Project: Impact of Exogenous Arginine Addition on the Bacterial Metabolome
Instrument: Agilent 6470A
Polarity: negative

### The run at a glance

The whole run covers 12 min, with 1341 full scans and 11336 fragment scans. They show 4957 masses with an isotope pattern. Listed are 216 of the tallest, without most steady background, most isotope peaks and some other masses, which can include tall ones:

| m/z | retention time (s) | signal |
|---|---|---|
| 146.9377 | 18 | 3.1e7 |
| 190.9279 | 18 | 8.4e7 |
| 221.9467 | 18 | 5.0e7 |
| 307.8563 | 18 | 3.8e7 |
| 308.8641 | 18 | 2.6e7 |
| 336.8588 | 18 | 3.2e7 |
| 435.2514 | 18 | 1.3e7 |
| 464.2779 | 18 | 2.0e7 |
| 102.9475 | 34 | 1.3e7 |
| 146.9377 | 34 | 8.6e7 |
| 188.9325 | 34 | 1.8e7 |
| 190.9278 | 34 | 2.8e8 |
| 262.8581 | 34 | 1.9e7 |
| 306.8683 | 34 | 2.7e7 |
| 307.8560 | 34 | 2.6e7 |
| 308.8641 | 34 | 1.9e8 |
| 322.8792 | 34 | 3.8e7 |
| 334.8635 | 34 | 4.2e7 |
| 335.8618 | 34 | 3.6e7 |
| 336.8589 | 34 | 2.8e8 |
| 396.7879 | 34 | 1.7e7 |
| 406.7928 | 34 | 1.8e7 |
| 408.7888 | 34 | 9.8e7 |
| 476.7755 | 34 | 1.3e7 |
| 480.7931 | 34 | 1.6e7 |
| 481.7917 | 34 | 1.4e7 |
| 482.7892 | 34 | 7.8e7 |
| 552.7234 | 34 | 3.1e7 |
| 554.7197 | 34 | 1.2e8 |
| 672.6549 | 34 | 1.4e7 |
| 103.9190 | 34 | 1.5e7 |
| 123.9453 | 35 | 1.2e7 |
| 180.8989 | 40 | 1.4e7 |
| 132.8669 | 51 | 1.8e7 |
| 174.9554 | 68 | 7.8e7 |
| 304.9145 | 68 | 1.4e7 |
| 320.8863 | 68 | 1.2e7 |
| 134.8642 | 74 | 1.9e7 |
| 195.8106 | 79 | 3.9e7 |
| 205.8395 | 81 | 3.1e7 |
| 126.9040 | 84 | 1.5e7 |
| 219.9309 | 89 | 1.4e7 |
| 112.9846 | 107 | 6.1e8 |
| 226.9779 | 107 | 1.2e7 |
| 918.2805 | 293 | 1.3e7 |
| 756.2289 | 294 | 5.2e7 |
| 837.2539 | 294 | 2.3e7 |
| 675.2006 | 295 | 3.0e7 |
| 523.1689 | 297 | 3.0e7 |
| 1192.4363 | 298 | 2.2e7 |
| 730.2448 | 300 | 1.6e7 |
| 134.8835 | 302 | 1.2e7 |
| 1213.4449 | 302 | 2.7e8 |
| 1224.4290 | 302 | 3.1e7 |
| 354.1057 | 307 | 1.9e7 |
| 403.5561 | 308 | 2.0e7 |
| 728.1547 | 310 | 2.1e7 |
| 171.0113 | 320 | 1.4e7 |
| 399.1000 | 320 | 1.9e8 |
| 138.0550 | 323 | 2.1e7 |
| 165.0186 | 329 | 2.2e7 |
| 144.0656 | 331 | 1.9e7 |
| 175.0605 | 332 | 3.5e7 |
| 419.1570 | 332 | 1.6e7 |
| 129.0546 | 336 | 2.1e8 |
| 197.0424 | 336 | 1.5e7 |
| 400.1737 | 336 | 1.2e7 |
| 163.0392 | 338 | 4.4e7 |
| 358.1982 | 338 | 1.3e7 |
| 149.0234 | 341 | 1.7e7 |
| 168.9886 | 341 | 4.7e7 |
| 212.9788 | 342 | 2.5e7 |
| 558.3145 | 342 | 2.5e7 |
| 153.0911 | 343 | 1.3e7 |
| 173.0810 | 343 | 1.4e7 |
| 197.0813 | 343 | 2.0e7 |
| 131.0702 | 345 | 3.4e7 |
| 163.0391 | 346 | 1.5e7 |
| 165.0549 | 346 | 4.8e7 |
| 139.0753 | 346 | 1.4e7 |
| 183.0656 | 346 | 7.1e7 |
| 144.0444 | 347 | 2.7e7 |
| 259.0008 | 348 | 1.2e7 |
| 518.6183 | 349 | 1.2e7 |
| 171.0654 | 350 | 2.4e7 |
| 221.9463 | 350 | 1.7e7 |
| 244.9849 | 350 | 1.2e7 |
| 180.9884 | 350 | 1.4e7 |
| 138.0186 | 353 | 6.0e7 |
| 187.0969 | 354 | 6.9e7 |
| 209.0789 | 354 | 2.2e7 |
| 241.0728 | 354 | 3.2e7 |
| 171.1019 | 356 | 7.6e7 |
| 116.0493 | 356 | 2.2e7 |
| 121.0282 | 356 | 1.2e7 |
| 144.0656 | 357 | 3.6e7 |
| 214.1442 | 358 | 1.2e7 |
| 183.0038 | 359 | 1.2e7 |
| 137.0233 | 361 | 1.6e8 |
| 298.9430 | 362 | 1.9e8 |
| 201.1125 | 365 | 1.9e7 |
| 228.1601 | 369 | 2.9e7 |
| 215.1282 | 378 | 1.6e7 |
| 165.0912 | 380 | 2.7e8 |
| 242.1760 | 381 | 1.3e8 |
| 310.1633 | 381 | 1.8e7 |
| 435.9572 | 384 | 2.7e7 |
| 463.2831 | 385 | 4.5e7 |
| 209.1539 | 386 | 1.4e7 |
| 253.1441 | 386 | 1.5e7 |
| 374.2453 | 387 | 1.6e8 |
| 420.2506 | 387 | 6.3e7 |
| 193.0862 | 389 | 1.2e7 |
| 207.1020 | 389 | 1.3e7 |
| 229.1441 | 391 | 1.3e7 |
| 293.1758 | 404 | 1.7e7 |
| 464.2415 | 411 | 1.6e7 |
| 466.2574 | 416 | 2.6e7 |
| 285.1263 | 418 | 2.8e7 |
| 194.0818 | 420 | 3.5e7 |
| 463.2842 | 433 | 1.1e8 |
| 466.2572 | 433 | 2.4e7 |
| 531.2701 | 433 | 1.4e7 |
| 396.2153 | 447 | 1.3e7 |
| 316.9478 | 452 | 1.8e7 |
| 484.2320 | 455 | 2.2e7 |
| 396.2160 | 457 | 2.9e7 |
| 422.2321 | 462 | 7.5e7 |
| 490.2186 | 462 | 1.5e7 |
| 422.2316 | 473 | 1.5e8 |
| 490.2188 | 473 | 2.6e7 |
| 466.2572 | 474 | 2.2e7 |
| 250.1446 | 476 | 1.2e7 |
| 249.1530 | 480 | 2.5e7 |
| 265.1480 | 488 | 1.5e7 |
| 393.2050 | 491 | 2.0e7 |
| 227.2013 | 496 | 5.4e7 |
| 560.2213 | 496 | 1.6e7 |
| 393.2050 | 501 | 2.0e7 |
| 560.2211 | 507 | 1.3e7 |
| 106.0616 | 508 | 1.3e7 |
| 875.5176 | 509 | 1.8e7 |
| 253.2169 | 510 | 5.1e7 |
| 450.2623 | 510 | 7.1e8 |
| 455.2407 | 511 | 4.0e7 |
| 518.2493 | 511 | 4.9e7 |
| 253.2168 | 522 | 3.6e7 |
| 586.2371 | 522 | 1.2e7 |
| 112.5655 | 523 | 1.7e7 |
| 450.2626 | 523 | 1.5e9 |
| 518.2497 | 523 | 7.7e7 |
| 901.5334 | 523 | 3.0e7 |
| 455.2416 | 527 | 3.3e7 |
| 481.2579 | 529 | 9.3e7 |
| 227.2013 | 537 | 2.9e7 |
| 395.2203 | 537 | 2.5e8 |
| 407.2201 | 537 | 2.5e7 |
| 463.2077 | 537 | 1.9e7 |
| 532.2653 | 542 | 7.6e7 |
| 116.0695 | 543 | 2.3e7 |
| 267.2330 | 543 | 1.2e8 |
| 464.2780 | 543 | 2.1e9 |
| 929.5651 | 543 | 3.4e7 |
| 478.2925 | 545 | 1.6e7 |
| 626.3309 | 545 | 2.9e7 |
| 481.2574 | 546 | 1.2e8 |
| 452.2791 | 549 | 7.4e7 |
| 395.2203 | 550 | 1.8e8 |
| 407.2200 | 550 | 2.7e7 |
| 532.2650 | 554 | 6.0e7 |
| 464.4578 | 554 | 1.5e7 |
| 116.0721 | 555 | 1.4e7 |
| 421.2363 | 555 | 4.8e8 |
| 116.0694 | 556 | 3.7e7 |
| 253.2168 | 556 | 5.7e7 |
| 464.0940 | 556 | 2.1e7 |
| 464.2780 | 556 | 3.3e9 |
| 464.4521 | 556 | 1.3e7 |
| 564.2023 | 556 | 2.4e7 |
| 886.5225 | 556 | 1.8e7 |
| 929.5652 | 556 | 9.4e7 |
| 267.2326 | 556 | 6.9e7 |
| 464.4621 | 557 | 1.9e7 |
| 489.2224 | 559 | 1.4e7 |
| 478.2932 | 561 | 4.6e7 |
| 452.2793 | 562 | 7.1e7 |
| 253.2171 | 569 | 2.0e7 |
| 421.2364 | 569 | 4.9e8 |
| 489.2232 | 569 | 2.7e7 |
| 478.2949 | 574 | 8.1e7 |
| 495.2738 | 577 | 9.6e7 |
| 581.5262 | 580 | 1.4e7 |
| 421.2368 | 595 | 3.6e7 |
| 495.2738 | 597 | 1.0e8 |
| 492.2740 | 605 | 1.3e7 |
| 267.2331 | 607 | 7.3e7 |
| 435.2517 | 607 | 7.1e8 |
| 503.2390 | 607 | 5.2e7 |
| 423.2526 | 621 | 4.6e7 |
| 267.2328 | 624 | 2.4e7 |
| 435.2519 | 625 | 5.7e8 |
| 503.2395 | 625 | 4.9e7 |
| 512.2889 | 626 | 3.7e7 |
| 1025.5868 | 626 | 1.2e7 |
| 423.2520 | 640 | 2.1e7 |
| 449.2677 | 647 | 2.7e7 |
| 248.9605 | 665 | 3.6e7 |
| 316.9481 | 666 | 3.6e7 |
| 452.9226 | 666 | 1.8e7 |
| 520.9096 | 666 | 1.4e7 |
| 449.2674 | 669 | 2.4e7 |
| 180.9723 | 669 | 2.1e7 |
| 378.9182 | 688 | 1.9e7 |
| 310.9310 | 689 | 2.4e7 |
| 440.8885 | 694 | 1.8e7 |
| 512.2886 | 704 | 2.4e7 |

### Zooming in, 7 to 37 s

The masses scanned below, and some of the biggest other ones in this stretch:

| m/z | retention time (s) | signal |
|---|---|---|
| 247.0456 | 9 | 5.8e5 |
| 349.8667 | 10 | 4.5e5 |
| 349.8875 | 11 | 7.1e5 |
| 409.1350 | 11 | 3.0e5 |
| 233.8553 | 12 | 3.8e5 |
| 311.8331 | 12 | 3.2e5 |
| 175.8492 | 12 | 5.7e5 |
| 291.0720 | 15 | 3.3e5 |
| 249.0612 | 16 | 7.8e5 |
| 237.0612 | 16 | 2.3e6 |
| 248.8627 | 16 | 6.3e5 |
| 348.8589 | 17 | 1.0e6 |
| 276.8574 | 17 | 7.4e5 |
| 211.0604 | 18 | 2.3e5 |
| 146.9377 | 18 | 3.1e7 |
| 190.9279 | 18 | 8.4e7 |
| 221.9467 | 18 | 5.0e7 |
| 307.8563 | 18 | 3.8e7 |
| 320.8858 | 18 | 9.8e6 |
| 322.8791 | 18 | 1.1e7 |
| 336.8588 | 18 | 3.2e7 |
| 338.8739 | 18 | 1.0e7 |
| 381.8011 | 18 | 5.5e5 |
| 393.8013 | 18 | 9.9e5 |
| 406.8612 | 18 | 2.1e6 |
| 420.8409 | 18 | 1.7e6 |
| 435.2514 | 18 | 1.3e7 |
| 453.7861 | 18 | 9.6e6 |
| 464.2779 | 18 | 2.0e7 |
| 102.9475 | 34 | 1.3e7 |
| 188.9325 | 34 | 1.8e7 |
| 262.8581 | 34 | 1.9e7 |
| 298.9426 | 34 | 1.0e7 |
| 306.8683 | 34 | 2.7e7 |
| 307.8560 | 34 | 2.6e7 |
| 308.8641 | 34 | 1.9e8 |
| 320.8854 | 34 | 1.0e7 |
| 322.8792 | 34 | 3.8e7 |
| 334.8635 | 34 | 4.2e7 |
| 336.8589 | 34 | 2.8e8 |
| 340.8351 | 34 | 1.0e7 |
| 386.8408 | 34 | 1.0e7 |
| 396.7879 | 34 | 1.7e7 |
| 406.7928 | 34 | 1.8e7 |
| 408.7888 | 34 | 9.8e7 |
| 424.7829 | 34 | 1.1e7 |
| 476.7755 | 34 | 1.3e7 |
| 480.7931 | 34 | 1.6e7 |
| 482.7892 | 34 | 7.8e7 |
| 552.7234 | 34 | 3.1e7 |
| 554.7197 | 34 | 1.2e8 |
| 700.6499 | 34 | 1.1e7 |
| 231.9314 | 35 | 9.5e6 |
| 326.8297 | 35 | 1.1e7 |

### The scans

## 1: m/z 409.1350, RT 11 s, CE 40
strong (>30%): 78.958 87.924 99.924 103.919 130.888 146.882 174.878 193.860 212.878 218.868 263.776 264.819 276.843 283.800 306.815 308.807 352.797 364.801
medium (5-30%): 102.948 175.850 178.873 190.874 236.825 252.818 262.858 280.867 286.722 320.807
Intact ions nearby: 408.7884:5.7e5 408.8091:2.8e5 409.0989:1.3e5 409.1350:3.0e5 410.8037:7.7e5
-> Ion formula probably C16H25O12-. Another ion of the same compound would help confirm this. Some main peaks are unassigned, so the spectrum may be mixed. The spectrum may be mixed.

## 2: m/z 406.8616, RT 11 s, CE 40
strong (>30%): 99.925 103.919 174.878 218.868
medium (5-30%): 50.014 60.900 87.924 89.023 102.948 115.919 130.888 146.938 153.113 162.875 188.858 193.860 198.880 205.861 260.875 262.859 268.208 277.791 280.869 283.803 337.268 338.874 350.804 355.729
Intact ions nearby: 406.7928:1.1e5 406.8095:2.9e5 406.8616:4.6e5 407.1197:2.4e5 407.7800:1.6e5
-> Likely inorganic or metal-containing ion. The spectrum may be mixed.

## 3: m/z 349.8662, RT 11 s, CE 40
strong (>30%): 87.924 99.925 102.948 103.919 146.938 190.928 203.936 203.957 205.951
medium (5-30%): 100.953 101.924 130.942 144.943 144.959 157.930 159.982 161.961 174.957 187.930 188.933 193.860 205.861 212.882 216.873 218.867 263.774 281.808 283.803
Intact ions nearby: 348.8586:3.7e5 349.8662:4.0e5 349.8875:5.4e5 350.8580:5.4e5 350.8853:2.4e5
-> Likely inorganic or metal-containing ion. The spectrum may be mixed.

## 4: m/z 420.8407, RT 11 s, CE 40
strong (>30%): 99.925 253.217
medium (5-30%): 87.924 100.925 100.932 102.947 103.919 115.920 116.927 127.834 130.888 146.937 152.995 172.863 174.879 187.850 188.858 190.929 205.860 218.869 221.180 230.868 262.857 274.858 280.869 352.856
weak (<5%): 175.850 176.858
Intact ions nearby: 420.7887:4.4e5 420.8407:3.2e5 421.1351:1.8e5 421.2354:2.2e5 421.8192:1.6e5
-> Likely inorganic or metal-containing ion. The spectrum may be mixed.

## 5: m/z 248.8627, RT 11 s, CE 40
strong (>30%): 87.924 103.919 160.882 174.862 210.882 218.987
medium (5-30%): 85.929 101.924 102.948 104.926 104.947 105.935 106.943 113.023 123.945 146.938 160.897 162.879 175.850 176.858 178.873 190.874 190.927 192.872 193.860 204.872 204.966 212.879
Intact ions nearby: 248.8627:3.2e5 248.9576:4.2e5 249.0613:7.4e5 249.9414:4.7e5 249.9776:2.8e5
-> Likely inorganic or metal-containing ion. The spectrum may be mixed.

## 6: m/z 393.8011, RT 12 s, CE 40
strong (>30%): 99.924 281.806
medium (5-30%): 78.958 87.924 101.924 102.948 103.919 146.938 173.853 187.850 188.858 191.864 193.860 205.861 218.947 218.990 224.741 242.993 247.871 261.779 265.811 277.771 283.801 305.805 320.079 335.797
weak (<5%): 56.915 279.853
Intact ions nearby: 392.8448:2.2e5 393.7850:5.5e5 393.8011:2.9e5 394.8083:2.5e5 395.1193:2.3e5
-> Likely inorganic or metal-containing ion. The spectrum may be mixed.

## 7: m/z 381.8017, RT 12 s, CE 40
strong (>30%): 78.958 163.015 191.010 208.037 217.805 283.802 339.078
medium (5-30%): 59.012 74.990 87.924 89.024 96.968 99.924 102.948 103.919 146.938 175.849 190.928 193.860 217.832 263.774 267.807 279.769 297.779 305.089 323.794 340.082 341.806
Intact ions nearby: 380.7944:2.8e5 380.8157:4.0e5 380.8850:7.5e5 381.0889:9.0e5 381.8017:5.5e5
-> Likely inorganic or metal-containing ion. The spectrum may be mixed.

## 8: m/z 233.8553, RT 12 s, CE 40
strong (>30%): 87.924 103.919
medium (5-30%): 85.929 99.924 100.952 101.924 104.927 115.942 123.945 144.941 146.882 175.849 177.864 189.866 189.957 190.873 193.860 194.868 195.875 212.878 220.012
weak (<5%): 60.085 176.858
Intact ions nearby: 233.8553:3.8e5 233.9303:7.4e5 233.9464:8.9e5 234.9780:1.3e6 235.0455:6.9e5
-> Likely inorganic or metal-containing ion. The spectrum may be mixed.

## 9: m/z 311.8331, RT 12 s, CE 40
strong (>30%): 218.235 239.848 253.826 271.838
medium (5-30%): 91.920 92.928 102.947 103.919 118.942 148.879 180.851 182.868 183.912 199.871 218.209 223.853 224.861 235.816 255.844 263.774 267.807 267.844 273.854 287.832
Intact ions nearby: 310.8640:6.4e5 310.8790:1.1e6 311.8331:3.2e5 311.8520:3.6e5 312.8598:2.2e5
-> Likely inorganic or metal-containing ion. The spectrum may be mixed.

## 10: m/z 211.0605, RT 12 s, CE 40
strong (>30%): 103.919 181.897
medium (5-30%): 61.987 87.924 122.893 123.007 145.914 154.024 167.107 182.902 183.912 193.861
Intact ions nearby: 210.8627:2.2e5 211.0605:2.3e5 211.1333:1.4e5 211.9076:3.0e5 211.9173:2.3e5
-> Ion formula probably C10H11O5-. This scan alone may not settle the call. Some main peaks are unassigned, so the spectrum may be mixed. The spectrum may be mixed.

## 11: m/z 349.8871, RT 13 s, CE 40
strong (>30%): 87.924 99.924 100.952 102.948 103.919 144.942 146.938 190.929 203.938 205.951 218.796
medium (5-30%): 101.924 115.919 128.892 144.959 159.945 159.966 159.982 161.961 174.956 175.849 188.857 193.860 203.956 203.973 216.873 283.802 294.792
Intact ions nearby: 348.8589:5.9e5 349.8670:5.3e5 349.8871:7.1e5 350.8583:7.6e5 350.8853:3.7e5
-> Likely inorganic or metal-containing ion. The spectrum may be mixed.

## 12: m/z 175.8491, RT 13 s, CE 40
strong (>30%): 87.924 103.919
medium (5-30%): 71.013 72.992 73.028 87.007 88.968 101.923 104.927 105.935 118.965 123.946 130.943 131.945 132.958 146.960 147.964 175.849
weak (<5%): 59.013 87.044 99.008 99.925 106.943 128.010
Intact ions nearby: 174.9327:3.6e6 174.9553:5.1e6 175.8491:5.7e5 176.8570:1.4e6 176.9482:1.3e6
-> Likely inorganic or metal-containing ion. The spectrum may be mixed.

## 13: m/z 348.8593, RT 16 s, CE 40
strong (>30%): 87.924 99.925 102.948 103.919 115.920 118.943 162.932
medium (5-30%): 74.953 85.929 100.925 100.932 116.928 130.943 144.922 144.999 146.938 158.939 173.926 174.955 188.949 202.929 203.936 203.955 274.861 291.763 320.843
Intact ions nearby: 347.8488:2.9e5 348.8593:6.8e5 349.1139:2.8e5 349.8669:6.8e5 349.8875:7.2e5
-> Likely inorganic or metal-containing ion. The spectrum may be mixed.

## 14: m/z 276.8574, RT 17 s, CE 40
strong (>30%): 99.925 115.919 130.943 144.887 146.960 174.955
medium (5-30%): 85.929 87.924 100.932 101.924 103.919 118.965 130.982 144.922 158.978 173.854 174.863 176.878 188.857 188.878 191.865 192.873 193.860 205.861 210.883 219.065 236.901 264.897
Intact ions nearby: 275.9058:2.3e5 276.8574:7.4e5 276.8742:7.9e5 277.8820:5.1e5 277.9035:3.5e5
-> Likely inorganic or metal-containing ion. The spectrum may be mixed.

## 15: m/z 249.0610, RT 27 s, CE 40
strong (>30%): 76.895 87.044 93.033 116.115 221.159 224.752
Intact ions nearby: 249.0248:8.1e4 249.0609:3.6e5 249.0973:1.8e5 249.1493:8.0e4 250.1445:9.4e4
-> Ion formula probably C9H13O8-. This scan alone may not settle the call.

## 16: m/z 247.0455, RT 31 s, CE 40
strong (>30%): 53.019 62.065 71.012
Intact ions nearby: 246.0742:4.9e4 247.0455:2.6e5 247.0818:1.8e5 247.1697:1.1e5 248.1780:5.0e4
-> Ion formula probably C9H11O8-. Another ion of the same compound would help confirm this. The spectrum may be mixed.

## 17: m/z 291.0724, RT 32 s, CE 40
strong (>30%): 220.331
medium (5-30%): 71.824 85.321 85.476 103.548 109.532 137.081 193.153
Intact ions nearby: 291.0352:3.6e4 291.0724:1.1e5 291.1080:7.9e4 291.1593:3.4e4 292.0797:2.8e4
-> Ion formula probably C11H15O9-. Another ion of the same compound would help confirm this. Some main peaks are unassigned, so the spectrum may be mixed. The spectrum may be mixed.

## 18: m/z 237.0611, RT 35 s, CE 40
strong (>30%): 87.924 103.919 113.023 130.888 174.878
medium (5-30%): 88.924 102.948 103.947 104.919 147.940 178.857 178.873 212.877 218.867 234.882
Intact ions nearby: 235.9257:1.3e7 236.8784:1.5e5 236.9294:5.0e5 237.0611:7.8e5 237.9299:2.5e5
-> Ion formula probably C8H13O8-. This scan alone may not settle the call. Some main peaks are unassigned, so the spectrum may be mixed. The spectrum may be mixed.

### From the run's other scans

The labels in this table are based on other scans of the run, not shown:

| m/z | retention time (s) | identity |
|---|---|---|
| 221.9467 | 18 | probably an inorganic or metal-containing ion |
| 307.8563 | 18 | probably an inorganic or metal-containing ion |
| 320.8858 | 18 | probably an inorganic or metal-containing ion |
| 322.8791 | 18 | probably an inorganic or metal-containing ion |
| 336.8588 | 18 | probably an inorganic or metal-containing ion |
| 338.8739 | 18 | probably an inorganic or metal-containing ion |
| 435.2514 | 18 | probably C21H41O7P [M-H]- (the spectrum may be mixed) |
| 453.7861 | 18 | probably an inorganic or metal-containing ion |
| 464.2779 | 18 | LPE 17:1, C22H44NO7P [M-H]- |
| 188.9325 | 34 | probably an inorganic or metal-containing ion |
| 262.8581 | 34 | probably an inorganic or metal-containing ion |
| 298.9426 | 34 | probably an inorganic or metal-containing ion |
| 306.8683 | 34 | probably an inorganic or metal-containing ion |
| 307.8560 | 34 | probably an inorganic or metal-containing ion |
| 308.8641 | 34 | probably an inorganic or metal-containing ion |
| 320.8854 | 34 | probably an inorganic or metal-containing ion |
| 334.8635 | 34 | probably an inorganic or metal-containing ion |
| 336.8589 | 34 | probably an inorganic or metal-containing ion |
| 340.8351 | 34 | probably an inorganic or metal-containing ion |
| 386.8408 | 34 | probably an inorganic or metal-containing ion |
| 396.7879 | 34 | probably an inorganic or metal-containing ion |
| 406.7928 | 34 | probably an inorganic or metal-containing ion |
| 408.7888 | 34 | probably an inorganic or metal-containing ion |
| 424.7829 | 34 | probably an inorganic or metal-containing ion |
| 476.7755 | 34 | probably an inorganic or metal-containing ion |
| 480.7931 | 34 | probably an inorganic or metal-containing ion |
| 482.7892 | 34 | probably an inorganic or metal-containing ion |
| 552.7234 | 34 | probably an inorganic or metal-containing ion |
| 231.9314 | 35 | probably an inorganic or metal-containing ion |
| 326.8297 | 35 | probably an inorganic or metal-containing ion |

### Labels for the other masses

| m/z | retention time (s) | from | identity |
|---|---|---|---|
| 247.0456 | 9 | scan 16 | tentatively C9H11O8- (the spectrum may be mixed) |
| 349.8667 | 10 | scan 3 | probably an inorganic or metal-containing ion |
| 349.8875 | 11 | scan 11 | probably an inorganic or metal-containing ion |
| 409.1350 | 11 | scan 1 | tentatively C16H25O12- (the spectrum may be mixed) |
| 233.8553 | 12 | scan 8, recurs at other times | probably an inorganic or metal-containing ion (perhaps background, or a peak's tail) |
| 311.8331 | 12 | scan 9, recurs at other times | probably an inorganic or metal-containing ion (perhaps background, or a peak's tail) |
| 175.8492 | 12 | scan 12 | probably an inorganic or metal-containing ion |
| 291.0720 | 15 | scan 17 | tentatively C11H15O9- (the spectrum may be mixed) |
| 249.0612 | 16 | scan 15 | tentatively C9H13O8- |
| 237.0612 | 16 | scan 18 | tentatively C8H13O8- (the spectrum may be mixed) |
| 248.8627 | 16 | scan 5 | probably an inorganic or metal-containing ion |
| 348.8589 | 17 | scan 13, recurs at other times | probably an inorganic or metal-containing ion (perhaps background, or a peak's tail) |
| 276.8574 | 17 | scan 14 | probably an inorganic or metal-containing ion |
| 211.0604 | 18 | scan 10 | tentatively C10H11O5- (the spectrum may be mixed) |
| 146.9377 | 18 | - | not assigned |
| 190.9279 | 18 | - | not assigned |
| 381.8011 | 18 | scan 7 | probably an inorganic or metal-containing ion |
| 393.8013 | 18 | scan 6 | probably an inorganic or metal-containing ion |
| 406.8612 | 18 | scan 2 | probably an inorganic or metal-containing ion |
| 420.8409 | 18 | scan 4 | probably an inorganic or metal-containing ion |
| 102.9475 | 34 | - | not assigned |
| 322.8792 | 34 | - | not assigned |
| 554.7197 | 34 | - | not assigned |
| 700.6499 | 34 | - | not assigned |